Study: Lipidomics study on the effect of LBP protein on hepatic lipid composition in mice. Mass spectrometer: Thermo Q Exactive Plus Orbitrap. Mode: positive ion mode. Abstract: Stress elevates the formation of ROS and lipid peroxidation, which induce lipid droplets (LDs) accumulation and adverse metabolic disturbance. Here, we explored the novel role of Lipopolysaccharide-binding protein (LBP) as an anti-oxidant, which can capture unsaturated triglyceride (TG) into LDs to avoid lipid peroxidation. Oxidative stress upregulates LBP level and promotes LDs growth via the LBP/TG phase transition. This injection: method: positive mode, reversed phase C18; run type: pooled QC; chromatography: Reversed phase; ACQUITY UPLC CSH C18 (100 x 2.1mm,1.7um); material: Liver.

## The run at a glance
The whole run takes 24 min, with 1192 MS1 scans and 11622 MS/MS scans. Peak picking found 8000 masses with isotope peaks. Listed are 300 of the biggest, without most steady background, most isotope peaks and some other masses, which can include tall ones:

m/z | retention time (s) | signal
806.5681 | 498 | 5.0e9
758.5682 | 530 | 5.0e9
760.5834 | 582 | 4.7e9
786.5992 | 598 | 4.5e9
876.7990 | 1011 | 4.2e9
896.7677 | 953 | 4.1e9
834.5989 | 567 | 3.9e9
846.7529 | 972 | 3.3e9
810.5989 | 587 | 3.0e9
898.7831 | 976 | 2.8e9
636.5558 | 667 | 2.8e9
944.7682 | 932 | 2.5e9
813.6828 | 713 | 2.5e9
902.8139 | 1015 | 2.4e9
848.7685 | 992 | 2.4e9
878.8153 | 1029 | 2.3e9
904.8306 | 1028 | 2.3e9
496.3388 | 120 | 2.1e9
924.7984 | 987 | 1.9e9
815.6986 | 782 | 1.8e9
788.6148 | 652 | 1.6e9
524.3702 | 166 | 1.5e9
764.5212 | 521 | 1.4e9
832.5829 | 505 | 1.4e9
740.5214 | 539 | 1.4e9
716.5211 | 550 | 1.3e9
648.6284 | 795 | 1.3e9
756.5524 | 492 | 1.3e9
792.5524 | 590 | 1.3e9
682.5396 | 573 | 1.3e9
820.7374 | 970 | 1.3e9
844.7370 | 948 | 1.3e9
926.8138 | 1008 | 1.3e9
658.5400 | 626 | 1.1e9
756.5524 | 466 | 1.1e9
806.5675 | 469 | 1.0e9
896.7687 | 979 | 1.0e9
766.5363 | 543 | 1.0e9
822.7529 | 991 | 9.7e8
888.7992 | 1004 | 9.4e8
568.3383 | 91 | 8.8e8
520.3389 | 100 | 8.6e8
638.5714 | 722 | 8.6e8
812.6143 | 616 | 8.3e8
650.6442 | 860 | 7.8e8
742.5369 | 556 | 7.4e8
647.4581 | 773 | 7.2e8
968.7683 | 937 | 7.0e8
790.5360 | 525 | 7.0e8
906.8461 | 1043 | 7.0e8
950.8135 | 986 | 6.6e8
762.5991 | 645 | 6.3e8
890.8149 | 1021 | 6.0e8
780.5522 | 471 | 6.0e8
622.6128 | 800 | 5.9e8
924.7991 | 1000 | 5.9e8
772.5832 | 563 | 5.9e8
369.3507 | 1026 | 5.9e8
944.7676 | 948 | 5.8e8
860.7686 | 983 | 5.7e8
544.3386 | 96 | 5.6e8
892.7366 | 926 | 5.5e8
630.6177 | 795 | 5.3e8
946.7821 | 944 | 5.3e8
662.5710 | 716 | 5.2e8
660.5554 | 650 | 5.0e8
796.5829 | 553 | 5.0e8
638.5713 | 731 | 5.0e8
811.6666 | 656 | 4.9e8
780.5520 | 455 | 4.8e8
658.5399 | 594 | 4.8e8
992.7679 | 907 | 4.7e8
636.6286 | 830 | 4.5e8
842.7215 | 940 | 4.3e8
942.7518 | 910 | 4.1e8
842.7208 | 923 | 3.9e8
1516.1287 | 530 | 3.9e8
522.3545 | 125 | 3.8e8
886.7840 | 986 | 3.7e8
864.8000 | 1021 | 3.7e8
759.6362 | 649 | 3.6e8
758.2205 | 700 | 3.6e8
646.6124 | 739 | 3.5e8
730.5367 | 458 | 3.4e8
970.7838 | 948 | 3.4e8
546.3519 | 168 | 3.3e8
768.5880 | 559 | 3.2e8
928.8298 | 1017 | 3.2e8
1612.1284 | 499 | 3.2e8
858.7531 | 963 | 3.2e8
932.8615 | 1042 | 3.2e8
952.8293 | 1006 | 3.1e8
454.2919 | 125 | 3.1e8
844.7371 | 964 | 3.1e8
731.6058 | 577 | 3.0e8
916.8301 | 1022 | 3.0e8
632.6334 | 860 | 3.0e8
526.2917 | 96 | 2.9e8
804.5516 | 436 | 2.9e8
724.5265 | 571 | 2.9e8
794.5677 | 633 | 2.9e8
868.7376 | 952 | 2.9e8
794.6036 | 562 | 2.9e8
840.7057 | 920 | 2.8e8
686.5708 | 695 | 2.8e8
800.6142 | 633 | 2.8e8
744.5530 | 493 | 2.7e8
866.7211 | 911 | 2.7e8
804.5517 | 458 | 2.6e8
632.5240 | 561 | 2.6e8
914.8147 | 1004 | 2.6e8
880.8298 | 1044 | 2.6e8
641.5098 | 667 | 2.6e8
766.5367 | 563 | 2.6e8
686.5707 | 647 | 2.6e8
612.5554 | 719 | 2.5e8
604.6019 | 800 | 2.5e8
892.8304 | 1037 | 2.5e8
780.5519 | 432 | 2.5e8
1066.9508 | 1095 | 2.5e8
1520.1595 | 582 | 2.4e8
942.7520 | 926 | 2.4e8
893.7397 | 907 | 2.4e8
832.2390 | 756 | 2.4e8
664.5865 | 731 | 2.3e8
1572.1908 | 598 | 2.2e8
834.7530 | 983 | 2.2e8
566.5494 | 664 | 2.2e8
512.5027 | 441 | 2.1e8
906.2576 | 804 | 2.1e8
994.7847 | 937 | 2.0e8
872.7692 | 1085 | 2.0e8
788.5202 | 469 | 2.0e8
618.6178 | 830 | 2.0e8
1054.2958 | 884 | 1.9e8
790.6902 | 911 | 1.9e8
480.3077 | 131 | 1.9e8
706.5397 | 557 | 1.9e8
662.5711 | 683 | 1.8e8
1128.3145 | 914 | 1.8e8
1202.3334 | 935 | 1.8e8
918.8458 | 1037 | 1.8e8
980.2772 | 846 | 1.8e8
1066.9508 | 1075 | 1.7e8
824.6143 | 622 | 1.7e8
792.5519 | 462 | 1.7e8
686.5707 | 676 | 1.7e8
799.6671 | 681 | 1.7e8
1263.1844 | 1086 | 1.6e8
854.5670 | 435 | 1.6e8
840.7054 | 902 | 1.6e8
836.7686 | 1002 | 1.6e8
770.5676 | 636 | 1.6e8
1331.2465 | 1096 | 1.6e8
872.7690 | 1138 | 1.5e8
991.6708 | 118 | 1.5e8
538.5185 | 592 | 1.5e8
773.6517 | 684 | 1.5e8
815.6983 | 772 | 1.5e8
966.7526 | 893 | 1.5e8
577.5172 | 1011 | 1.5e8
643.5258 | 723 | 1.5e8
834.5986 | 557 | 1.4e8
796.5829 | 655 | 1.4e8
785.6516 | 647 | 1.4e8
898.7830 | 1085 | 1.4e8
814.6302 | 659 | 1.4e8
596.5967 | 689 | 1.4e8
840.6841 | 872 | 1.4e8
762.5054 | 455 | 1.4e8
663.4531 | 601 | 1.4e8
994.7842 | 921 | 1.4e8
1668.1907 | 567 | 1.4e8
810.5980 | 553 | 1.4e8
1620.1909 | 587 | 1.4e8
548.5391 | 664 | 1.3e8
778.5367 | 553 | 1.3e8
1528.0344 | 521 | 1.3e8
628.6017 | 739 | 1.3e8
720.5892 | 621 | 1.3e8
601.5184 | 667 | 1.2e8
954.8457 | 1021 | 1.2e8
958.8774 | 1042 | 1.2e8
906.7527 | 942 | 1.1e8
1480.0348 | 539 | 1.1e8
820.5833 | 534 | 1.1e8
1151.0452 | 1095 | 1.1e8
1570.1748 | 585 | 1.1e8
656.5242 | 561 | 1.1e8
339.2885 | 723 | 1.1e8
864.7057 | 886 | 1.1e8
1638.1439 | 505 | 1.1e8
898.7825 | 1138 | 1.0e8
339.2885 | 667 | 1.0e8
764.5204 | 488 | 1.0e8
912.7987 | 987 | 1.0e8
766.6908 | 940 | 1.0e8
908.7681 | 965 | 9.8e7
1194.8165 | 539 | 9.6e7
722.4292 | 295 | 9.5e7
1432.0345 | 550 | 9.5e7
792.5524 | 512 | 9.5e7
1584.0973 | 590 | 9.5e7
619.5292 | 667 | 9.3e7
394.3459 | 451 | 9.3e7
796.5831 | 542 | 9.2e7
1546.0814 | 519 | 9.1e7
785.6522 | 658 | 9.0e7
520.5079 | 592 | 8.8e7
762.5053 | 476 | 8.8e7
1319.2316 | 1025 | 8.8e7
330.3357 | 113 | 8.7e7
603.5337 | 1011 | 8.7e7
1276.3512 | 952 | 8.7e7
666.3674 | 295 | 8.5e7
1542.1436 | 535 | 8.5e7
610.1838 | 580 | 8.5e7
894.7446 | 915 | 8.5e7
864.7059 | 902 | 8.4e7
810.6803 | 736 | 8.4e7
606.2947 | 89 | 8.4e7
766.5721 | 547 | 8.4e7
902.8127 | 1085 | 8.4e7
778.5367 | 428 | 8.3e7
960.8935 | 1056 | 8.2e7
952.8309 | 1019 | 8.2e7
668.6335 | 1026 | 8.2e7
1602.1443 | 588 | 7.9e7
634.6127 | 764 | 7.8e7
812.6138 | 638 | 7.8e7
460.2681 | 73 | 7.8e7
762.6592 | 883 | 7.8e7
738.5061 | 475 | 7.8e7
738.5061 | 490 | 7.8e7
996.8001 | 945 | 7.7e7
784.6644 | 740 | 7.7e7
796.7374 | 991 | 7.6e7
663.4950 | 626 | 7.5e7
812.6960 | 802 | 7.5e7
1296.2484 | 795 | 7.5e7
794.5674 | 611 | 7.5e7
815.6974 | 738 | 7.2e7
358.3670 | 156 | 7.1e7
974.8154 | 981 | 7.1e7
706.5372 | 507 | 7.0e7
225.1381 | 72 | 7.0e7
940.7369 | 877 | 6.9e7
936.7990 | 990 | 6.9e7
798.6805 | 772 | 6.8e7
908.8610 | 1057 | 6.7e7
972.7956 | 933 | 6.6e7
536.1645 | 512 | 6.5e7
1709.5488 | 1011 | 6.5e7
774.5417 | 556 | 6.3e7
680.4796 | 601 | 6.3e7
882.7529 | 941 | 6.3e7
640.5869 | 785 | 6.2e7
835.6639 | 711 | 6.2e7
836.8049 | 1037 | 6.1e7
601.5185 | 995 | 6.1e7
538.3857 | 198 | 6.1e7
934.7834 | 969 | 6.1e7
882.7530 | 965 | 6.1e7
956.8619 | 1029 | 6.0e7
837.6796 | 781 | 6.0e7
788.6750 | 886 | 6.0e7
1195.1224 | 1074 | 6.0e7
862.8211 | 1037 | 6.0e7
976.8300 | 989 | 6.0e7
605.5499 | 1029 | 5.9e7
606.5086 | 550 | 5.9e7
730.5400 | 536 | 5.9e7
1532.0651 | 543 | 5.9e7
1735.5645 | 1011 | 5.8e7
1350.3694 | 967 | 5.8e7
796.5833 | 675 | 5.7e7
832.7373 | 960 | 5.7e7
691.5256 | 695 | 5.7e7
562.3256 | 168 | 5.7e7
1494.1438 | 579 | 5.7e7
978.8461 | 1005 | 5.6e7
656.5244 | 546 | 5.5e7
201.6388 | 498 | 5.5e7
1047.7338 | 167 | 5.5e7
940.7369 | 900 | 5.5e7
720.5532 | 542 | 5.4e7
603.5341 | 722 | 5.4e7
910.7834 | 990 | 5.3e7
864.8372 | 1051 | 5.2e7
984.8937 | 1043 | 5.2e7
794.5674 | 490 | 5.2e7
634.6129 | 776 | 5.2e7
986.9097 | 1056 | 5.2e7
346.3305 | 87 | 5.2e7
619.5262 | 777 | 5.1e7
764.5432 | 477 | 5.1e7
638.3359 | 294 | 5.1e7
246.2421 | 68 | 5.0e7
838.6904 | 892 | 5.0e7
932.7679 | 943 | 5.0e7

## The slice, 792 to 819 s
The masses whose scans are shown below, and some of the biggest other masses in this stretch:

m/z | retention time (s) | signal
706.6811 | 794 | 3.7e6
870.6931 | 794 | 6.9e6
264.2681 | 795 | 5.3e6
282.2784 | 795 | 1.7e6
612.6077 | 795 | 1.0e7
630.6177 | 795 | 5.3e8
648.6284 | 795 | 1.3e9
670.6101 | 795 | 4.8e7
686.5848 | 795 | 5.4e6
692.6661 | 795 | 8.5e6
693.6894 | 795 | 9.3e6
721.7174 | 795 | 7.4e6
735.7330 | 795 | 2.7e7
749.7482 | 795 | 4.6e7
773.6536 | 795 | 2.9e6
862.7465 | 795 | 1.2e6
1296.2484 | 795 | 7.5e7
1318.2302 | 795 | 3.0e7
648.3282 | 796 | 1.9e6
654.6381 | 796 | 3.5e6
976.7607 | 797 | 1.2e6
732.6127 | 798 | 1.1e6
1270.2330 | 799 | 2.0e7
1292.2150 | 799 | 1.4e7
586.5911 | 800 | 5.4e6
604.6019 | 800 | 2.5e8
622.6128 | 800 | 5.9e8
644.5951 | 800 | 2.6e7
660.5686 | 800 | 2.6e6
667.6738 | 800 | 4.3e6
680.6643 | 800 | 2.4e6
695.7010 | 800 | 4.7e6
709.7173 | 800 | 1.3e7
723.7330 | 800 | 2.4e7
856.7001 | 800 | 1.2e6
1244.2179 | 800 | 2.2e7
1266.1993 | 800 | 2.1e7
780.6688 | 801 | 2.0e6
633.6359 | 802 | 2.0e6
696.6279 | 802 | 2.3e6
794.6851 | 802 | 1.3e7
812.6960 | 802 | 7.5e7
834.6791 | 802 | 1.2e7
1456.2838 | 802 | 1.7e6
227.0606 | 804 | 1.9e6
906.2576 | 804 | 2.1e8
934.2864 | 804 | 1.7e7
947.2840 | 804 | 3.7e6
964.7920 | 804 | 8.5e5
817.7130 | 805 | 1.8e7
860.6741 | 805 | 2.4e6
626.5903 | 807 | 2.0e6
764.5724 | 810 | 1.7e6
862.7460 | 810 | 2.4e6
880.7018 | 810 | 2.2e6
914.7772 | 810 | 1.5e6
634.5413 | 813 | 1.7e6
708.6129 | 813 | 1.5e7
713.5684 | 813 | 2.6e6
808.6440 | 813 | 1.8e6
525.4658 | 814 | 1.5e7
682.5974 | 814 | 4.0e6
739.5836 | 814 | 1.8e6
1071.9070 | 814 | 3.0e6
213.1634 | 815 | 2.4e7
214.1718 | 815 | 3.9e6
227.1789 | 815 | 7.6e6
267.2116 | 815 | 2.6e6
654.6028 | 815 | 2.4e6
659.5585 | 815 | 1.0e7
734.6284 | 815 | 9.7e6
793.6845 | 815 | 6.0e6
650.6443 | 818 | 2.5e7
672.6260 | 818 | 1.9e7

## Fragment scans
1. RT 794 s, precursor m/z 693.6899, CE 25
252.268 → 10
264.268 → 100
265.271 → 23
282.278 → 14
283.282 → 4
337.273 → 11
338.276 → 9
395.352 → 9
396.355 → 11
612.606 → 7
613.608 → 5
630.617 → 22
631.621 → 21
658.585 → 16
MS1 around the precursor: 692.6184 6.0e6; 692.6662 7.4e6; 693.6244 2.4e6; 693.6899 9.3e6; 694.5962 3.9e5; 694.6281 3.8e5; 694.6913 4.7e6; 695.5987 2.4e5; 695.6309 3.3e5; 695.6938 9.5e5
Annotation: Tentatively the lipid Cer 44:2;O2 (C44H85NO3, [M+NH4]+). Estimated probability 0.63.
Peaks: 630.617 C42H80NO2+ | 612.606 C42H78NO+ | 395.352 C25H47O3+ | 337.273 C21H37O3+ | 264.268 C18H34N+ | 252.268 C17H34N+

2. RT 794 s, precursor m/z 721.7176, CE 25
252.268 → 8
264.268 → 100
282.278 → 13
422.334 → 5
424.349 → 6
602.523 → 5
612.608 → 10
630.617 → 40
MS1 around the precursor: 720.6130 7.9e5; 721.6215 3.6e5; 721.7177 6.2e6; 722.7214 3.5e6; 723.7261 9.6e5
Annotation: Ion formula probably C46H93N2O3+. Estimated probability 0.57.
Peaks: 264.268 C18H34N+ | 252.268 C17H34N+

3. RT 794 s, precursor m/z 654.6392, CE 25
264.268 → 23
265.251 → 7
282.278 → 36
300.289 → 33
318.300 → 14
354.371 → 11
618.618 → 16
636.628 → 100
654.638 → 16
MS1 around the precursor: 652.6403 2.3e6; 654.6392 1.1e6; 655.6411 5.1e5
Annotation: Probably Cer 41:0;O3, C41H83NO4, as [M+H]+. Estimated probability 0.78.
Peaks: 654.638 C41H84NO4+ precursor | 636.628 C41H82NO3+ loss of H2O | 618.618 C41H80NO2+ loss of 2 H2O | 318.300 C18H40NO3+ | 300.289 C18H38NO2+ | 282.278 C18H36NO+ | 264.268 C18H34N+

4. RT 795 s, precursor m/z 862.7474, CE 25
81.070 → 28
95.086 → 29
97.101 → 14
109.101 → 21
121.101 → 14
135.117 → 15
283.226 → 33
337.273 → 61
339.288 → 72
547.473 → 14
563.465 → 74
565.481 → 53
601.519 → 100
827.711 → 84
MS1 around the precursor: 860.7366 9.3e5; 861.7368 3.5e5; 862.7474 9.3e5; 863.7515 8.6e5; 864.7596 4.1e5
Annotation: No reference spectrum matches. No confident formula. Precursor loses H2O + NH3 to 827.711. By mass alone: 135.117 C10H15+, 121.101 C9H13+, 109.101 C8H13+, 97.101 C7H13+, 95.086 C7H11+, 81.070 C6H9+.

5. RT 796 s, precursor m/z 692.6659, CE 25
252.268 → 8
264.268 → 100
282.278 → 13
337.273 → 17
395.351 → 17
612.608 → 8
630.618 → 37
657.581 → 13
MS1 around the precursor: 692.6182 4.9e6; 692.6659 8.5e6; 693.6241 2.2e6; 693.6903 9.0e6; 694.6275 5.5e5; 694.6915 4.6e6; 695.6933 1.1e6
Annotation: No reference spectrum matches. Formula candidates: C43H86N3O3+ 0.11.

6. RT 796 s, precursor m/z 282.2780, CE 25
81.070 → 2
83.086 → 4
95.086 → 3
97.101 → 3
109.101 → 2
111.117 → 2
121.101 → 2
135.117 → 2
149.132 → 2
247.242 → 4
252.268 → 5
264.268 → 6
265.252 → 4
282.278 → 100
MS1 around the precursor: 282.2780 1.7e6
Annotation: Elutes with scan 3, which has this ion among its fragments, so it may be a piece formed before the scan. From this scan alone: Probably SPB 18:1;O2, C18H37NO2, as [M+H-H2O]+. Estimated probability 0.76.
Peaks: 282.278 C18H36NO+ precursor | 265.252 C18H33O+ loss of NH3 | 247.242 C18H31+ loss of H2O + NH3 | 135.117 C10H15+ | 121.101 C9H13+ | 111.117 C8H15+ loss of C10H21NO | 109.101 C8H13+ loss of C10H23NO | 97.101 C7H13+ loss of C11H23NO | 95.086 C7H11+ loss of C11H25NO | 83.086 C6H11+ loss of C12H25NO | 81.070 C6H9+

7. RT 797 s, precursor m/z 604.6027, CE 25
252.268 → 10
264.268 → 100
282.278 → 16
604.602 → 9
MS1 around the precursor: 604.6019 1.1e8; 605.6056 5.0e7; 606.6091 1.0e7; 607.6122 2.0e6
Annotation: Ion formula C40H78NO2+; adduct and structure open. This ion alone may not settle the call.

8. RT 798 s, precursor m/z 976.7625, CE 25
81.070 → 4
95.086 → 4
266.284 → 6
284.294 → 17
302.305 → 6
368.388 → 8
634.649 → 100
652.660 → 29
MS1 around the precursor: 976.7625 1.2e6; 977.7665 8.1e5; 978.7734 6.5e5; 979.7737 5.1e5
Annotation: Tentatively the lipid Hex2Cer 42:0;O2 (C54H105NO13, [M+H]+). Estimated probability 0.58.
Peaks: 652.660 C42H86NO3+ | 634.649 C42H84NO2+ | 368.388 C24H50NO+ | 302.305 C18H40NO2+ | 284.294 C18H38NO+ | 266.284 C18H36N+ | 95.086 C7H11+ | 81.070 C6H9+

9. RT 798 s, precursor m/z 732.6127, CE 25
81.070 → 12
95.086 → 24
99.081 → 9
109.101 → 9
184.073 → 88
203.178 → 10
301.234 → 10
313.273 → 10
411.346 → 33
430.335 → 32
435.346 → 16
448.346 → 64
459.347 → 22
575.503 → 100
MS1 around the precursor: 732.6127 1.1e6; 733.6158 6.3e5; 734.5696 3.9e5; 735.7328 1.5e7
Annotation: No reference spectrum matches. No confident formula. By mass alone: 109.101 C8H13+, 99.081 C6H11O+, 95.086 C7H11+, 81.070 C6H9+.

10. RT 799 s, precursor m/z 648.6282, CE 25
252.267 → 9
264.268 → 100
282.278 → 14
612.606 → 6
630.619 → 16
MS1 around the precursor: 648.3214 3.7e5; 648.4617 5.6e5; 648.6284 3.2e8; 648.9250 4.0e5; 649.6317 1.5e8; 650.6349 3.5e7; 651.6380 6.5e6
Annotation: Cer 18:1;O2/24:1, C42H81NO3, [M+H]+; ceramide by its class-specific fragments.
Peaks: 630.619 C42H80NO2+ loss of H2O | 612.606 C42H78NO+ loss of 2 H2O | 282.278 C18H36NO+ | 264.268 C18H34N+

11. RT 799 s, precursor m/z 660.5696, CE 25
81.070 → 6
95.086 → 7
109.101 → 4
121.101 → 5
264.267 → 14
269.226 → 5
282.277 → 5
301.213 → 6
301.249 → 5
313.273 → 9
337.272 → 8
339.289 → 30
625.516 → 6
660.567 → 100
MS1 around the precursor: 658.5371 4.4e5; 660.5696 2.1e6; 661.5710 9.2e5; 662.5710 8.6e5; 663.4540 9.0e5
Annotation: Ion formula probably C40H79KNO3+. This ion alone may not settle the call.

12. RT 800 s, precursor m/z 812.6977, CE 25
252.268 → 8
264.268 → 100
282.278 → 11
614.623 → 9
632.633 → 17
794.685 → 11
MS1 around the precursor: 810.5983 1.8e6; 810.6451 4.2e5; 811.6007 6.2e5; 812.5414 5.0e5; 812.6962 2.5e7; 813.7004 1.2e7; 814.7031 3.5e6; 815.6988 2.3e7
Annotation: HexCer 18:1;O2/24:0, C48H93NO8, [M+H]+; hexosylceramide by its class-specific fragments.
Peaks: 794.685 C48H92NO7+ loss of H2O | 632.633 C42H82NO2+ loss of C6H12O6 | 614.623 C42H80NO+ loss of C6H14O7 | 282.278 C18H36NO+ | 264.268 C18H34N+ | 252.268 C17H34N+

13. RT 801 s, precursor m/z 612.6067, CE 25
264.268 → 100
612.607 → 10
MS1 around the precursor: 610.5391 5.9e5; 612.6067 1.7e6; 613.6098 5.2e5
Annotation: Elutes with scan 10, and the two masses fit one molecule, C42H81NO3, as [M+H]+ there and [M+H-2H2O]+ here. The ion is then C42H78NO+.

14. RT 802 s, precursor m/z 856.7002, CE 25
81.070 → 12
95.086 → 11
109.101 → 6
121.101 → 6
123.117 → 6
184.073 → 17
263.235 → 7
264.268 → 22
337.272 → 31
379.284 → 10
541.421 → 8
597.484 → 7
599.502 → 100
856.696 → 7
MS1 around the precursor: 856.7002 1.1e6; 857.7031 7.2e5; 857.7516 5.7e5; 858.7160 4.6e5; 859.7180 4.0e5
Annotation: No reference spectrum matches. No confident formula. By mass alone: 123.117 C9H15+, 121.101 C9H13+, 109.101 C8H13+, 95.086 C7H11+, 81.070 C6H9+.

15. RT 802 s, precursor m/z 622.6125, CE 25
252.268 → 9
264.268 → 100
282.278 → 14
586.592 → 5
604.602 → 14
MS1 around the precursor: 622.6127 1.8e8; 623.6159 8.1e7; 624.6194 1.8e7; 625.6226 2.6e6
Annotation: Elutes with scan 11, and together they fit one molecule, C40H79NO3, as [M+K]+ there and [M+H]+ here. [M+H]+ of Cer 18:1;O2/22:0, C40H79NO3 (rule-based lipid annotation). Double-bond positions are not determined.
Peaks: 604.602 C40H78NO2+ loss of H2O | 586.592 C40H76NO+ loss of 2 H2O | 264.268 C18H34N+

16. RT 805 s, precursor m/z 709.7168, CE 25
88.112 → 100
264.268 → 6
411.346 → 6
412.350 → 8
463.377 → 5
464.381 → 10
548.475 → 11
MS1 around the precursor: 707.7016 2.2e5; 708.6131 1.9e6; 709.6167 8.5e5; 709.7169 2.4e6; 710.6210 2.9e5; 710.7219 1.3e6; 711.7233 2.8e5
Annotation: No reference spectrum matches. Formula candidates: C45H93N2O3+ 0.29. By mass alone: 88.112 C5H14N+.

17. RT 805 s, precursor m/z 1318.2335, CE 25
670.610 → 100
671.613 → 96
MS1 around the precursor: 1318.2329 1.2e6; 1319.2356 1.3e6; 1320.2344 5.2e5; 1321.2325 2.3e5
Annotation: Elutes with scan 10, and the two masses fit one molecule, C42H81NO3, as [M+H]+ there and [2M+Na]+ here. So this ion is probably C84H162N2NaO6+.

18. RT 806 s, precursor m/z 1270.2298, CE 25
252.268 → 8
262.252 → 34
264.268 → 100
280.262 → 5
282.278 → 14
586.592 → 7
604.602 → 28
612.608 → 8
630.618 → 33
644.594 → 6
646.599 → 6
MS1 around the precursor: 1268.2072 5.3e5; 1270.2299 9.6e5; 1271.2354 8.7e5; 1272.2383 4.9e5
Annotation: Tentatively the lipid Cer 40:0;O2 (C40H81NO3, [2M+Na]+). This ion alone may not settle the call. Estimated probability 0.67.
Peaks: 280.262 C16H35NNaO+ | 262.252 C18H32N+

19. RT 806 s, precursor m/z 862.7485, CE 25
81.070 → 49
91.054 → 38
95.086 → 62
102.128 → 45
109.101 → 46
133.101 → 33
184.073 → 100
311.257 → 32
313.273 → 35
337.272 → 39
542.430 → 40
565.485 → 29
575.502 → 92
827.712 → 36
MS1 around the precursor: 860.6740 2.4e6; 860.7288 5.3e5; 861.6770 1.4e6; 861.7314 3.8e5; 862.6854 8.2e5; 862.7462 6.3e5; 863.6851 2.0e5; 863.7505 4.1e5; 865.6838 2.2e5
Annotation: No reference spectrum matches. No confident formula. Precursor loses H2O + NH3 to 827.712. By mass alone: 133.101 C10H13+, 109.101 C8H13+, 102.128 C6H16N+, 95.086 C7H11+, 91.054 C7H7+, 81.070 C6H9+. Often a marker: 91.054 (benzyl or tropylium); isomers are possible. The spectrum may be mixed.

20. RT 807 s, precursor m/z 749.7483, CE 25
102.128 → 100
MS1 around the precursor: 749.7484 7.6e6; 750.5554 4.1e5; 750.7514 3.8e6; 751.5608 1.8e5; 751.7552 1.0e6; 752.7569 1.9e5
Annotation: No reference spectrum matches. Formula candidates: C48H97N2O3+ 0.54. If right, neutral C48H96N2O3, [M+H]+. By mass alone: 102.128 C6H16N+.

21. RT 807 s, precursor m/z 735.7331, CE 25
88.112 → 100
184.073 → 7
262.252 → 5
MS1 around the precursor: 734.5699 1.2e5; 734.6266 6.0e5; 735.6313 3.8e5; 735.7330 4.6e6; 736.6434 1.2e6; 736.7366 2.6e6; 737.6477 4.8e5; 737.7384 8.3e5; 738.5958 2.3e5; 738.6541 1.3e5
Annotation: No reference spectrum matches. Formula candidates: C47H95N2O3+ 0.46. By mass alone: 88.112 C5H14N+.

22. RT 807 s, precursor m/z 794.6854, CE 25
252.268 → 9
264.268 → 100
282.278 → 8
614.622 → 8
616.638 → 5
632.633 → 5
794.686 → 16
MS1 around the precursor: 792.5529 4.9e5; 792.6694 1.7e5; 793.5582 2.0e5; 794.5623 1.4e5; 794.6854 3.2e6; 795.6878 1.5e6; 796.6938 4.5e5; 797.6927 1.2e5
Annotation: Appears at about the same time as scan 12, and together they fit one molecule, C48H93NO8, as [M+H]+ there and [M+H-H2O]+ here. So this ion is probably C48H92NO7+.

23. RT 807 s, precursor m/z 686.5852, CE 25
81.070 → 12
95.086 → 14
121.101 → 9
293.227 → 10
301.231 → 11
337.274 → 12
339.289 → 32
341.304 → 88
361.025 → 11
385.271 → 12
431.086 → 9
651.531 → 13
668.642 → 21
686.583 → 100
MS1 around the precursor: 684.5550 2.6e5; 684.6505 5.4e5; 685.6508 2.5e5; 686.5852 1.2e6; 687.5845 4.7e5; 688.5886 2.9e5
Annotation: Appears at about the same time as scan 10, and the two masses fit one molecule, C42H81NO3, as [M+H]+ there and [M+K]+ here. Probably Cer 42:2;O2, C42H81NO3, as [M+K]+. This ion alone may not settle the call. Estimated probability 0.72.
Peaks: 686.583 C42H81KNO3+ precursor | 341.304 C21H41O3+ | 339.289 C21H39O3+ | 337.274 C21H37O3+ | 301.231 C19H34K+ | 121.101 C9H13+ | 95.086 C7H11+ | 81.070 C6H9+

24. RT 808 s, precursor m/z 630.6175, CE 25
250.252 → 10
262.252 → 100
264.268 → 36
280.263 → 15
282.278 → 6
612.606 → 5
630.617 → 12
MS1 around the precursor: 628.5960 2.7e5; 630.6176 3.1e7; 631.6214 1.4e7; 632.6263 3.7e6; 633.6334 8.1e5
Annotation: Elutes with scan 10, and the two masses fit one molecule, C42H81NO3, as [M+H]+ there and [M+H-H2O]+ here. The ion is then C42H80NO2+.

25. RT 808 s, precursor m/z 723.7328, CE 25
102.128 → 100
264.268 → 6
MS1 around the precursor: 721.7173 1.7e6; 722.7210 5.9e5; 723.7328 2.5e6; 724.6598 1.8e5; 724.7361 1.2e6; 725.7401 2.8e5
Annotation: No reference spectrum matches. Formula candidates: C46H95N2O3+ 0.60. If right, neutral C46H94N2O3, [M+H]+. By mass alone: 102.128 C6H16N+.

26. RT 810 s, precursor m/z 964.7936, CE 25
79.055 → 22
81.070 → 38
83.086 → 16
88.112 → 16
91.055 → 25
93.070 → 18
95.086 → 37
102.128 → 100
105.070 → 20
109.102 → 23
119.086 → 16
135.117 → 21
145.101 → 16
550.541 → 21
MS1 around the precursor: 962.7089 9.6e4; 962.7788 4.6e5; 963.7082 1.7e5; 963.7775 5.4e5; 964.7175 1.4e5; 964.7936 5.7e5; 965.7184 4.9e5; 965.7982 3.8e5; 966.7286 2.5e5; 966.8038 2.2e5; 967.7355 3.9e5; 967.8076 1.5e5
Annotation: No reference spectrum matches. No confident formula. By mass alone: 145.101 C11H13+, 135.117 C10H15+, 119.086 C9H11+, 109.102 C8H13+, 105.070 C8H9+, 102.128 C6H16N+, 95.086 C7H11+, 93.070 C7H9+, 91.055 C7H7+, 88.112 C5H14N+, 83.086 C6H11+, 81.070 C6H9+, 79.055 C6H7+. Often a marker: 91.055 (benzyl or tropylium); isomers are possible.

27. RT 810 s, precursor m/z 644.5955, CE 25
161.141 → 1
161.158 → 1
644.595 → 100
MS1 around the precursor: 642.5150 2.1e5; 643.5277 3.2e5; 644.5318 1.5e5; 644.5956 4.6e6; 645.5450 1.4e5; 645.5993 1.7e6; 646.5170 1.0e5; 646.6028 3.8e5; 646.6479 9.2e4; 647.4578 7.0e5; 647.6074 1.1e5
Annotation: Appears at about the same time as scan 15, and together they fit one molecule, C40H79NO3, as [M+H]+ there and [M+Na]+ here. Tentatively the lipid Cer 40:1;O2 (C40H79NO3, [M+Na]+). A better scan would help confirm this. Estimated probability 0.68.

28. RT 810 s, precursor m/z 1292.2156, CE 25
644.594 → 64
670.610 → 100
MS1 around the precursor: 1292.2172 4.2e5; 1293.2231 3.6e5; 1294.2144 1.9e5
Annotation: Ion formula probably C84H159N2O6+. This ion alone may not settle the call. Much of the strong signal is not assigned to this ion.

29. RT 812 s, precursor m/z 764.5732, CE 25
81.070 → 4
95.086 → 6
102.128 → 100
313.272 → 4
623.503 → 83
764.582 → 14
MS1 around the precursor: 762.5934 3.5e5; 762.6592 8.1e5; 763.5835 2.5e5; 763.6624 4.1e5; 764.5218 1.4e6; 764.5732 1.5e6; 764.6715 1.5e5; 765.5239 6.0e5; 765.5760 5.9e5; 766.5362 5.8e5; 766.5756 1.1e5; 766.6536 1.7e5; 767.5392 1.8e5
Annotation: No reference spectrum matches. No confident formula. By mass alone: 102.128 C6H16N+, 95.086 C7H11+. The spectrum may be mixed.

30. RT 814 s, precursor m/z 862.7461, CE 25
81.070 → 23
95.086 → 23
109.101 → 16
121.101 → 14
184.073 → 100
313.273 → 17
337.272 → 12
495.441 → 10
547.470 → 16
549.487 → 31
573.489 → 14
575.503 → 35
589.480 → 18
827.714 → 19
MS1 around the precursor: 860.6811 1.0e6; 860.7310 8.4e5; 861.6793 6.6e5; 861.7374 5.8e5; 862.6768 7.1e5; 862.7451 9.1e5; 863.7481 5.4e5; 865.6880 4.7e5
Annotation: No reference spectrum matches. No confident formula. Precursor loses H2O + NH3 to 827.714. By mass alone: 121.101 C9H13+, 109.101 C8H13+, 95.086 C7H11+, 81.070 C6H9+.

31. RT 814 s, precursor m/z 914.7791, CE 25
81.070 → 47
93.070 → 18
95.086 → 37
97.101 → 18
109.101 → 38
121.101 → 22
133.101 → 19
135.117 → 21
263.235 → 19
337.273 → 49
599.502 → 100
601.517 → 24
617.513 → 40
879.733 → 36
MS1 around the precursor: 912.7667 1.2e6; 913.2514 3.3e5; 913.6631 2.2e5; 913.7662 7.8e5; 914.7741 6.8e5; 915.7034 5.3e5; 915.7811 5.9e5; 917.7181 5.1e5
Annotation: C57H104NO7+; most likely C57H100O7 as [M+NH4]+. No structure assigned. Estimated probability 0.88. Class: Glycerolipids.
Peaks: 617.513 C39H69O5+ | 599.502 C39H67O4+ | 135.117 C10H15+ | 133.101 C10H13+ | 121.101 C9H13+ | 109.101 C8H13+ | 97.101 C7H13+ | 95.086 C7H11+ | 93.070 C7H9+ | 81.070 C6H9+

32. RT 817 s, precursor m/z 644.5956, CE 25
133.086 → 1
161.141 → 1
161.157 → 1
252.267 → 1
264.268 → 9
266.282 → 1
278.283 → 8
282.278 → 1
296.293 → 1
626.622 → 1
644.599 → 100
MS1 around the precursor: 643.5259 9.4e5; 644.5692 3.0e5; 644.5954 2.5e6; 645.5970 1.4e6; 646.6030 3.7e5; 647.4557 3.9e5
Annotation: This mass peaks at the same time as that of scan 15, and together they fit one molecule, C40H79NO3, as [M+H]+ there and [M+Na]+ here. Tentatively the lipid Cer 40:1;O2 (C40H79NO3, [M+Na]+). A better scan would help confirm this. Estimated probability 0.68.
Peaks: 644.599 C40H79NNaO3+ precursor | 282.278 C18H36NO+

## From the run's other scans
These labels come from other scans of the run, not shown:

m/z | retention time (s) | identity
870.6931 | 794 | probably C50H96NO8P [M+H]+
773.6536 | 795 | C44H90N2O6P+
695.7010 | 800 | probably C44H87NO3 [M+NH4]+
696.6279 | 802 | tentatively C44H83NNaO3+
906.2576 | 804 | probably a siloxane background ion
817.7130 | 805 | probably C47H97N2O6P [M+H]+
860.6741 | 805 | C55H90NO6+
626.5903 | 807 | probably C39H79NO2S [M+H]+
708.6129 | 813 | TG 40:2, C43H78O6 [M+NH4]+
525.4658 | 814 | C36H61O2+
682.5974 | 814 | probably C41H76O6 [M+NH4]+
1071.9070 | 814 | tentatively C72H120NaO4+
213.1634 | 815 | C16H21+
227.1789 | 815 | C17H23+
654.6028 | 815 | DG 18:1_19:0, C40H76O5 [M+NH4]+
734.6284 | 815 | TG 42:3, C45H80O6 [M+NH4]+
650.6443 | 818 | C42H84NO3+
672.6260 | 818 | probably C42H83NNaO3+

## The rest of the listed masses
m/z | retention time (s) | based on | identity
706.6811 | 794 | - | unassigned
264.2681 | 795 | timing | probably an in-source fragment of the molecule that gives 648.6284 (Cer 18:1;O2/24:1)
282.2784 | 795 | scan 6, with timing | likely SPB 18:1;O2, C18H37NO2 [M+H-H2O]+, though it may just be an in-source fragment of the molecule that gives 648.6284 (Cer 18:1;O2/24:1)
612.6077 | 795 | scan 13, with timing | probably [M+H-2H2O]+ of the molecule that gives 648.6284 (Cer 18:1;O2/24:1)
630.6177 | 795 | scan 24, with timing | probably [M+H-H2O]+ of the molecule that gives 648.6284 (Cer 18:1;O2/24:1)
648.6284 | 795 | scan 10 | Cer 18:1;O2/24:1, C42H81NO3 [M+H]+
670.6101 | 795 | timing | probably [M+Na]+ of the molecule that gives 648.6284 (Cer 18:1;O2/24:1)
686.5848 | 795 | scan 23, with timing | probably [M+K]+ of the molecule that gives 648.6284 (Cer 18:1;O2/24:1)
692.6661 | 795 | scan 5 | unassigned
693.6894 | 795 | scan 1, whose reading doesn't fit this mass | unassigned
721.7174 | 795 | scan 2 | tentatively C46H93N2O3+
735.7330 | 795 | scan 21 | unassigned
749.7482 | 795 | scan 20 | unassigned
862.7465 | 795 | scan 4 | unassigned
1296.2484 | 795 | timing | probably [2M+H]+ of the molecule that gives 648.6284 (Cer 18:1;O2/24:1)
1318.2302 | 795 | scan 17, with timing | probably [2M+Na]+ of the molecule that gives 648.6284 (Cer 18:1;O2/24:1)
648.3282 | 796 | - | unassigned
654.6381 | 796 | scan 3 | likely Cer 41:0;O3, C41H83NO4 [M+H]+
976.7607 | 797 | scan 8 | tentatively Hex2Cer 42:0;O2, C54H105NO13 [M+H]+
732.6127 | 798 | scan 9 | unassigned
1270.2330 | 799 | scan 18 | tentatively Cer 40:0;O2, C40H81NO3 [2M+Na]+
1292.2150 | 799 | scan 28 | tentatively C84H159N2O6+ (the spectrum may be mixed)
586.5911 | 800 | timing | probably [M+H-2H2O]+ of the molecule that gives 622.6128 (Cer 18:1;O2/22:0)
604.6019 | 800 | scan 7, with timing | probably [M+H-H2O]+ of the molecule that gives 622.6128 (Cer 18:1;O2/22:0)
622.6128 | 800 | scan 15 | Cer 18:1;O2/22:0, C40H79NO3 [M+H]+
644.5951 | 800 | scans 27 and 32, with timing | probably [M+Na]+ of the molecule that gives 622.6128 (Cer 18:1;O2/22:0)
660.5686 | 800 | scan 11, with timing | probably [M+K]+ of the molecule that gives 622.6128 (Cer 18:1;O2/22:0)
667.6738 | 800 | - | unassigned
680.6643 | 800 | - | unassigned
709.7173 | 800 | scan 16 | unassigned
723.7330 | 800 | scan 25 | unassigned
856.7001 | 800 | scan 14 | unassigned
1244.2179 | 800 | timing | probably [2M+H]+ of the molecule that gives 622.6128 (Cer 18:1;O2/22:0)
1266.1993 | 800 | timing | probably [2M+Na]+ of the molecule that gives 622.6128 (Cer 18:1;O2/22:0)
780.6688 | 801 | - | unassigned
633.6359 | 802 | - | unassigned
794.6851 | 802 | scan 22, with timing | probably [M+H-H2O]+ of the molecule that gives 812.6960 (HexCer 18:1;O2/24:0)
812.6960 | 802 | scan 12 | HexCer 18:1;O2/24:0, C48H93NO8 [M+H]+
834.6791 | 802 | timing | probably [M+Na]+ of the molecule that gives 812.6960 (HexCer 18:1;O2/24:0)
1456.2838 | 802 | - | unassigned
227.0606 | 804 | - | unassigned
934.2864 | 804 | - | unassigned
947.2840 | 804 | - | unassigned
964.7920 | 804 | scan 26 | unassigned
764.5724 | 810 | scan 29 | unassigned
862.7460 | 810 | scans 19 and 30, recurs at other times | unassigned (perhaps background, or a peak's tail)
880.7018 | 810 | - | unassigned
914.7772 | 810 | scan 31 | probably C57H100O7 [M+NH4]+
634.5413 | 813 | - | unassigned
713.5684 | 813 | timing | probably [M+Na]+ of the molecule that gives 708.6129 (TG 40:2)
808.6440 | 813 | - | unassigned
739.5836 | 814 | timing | probably [M+Na]+ of the molecule that gives 734.6284 (TG 42:3)
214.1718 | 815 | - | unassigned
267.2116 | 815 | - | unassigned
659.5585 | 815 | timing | probably [M+Na]+ of the molecule that gives 654.6028 (DG 18:1_19:0)
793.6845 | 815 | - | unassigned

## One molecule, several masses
- At 795 s, 8 masses probably come from one molecule, Cer 18:1;O2/24:1 (C42H81NO3): 648.6284 [M+H]+, 670.6101 [M+Na]+, 686.5848 [M+K]+, 630.6177 [M+H-H2O]+, 612.6077 [M+H-2H2O]+, 1296.2484 [2M+H]+, 1318.2302 [2M+Na]+ and 264.2681 fragment.
- At 800 s, 7 masses probably come from one molecule, Cer 18:1;O2/22:0 (C40H79NO3): 622.6128 [M+H]+, 644.5951 [M+Na]+, 660.5686 [M+K]+, 604.6019 [M+H-H2O]+, 586.5911 [M+H-2H2O]+, 1244.2179 [2M+H]+ and 1266.1993 [2M+Na]+.
- At 802 s, 3 masses probably come from one molecule, HexCer 18:1;O2/24:0 (C48H93NO8): 812.6960 [M+H]+, 834.6791 [M+Na]+ and 794.6851 [M+H-H2O]+.
- At 813 s, 2 masses probably come from one molecule, TG 40:2 (C43H78O6): 708.6129 [M+NH4]+ and 713.5684 [M+Na]+.
- At 815 s, 2 masses probably come from one molecule, TG 42:3 (C45H80O6): 734.6284 [M+NH4]+ and 739.5836 [M+Na]+.
- At 815 s, 2 masses probably come from one molecule, DG 18:1_19:0 (C40H76O5): 654.6028 [M+NH4]+ and 659.5585 [M+Na]+.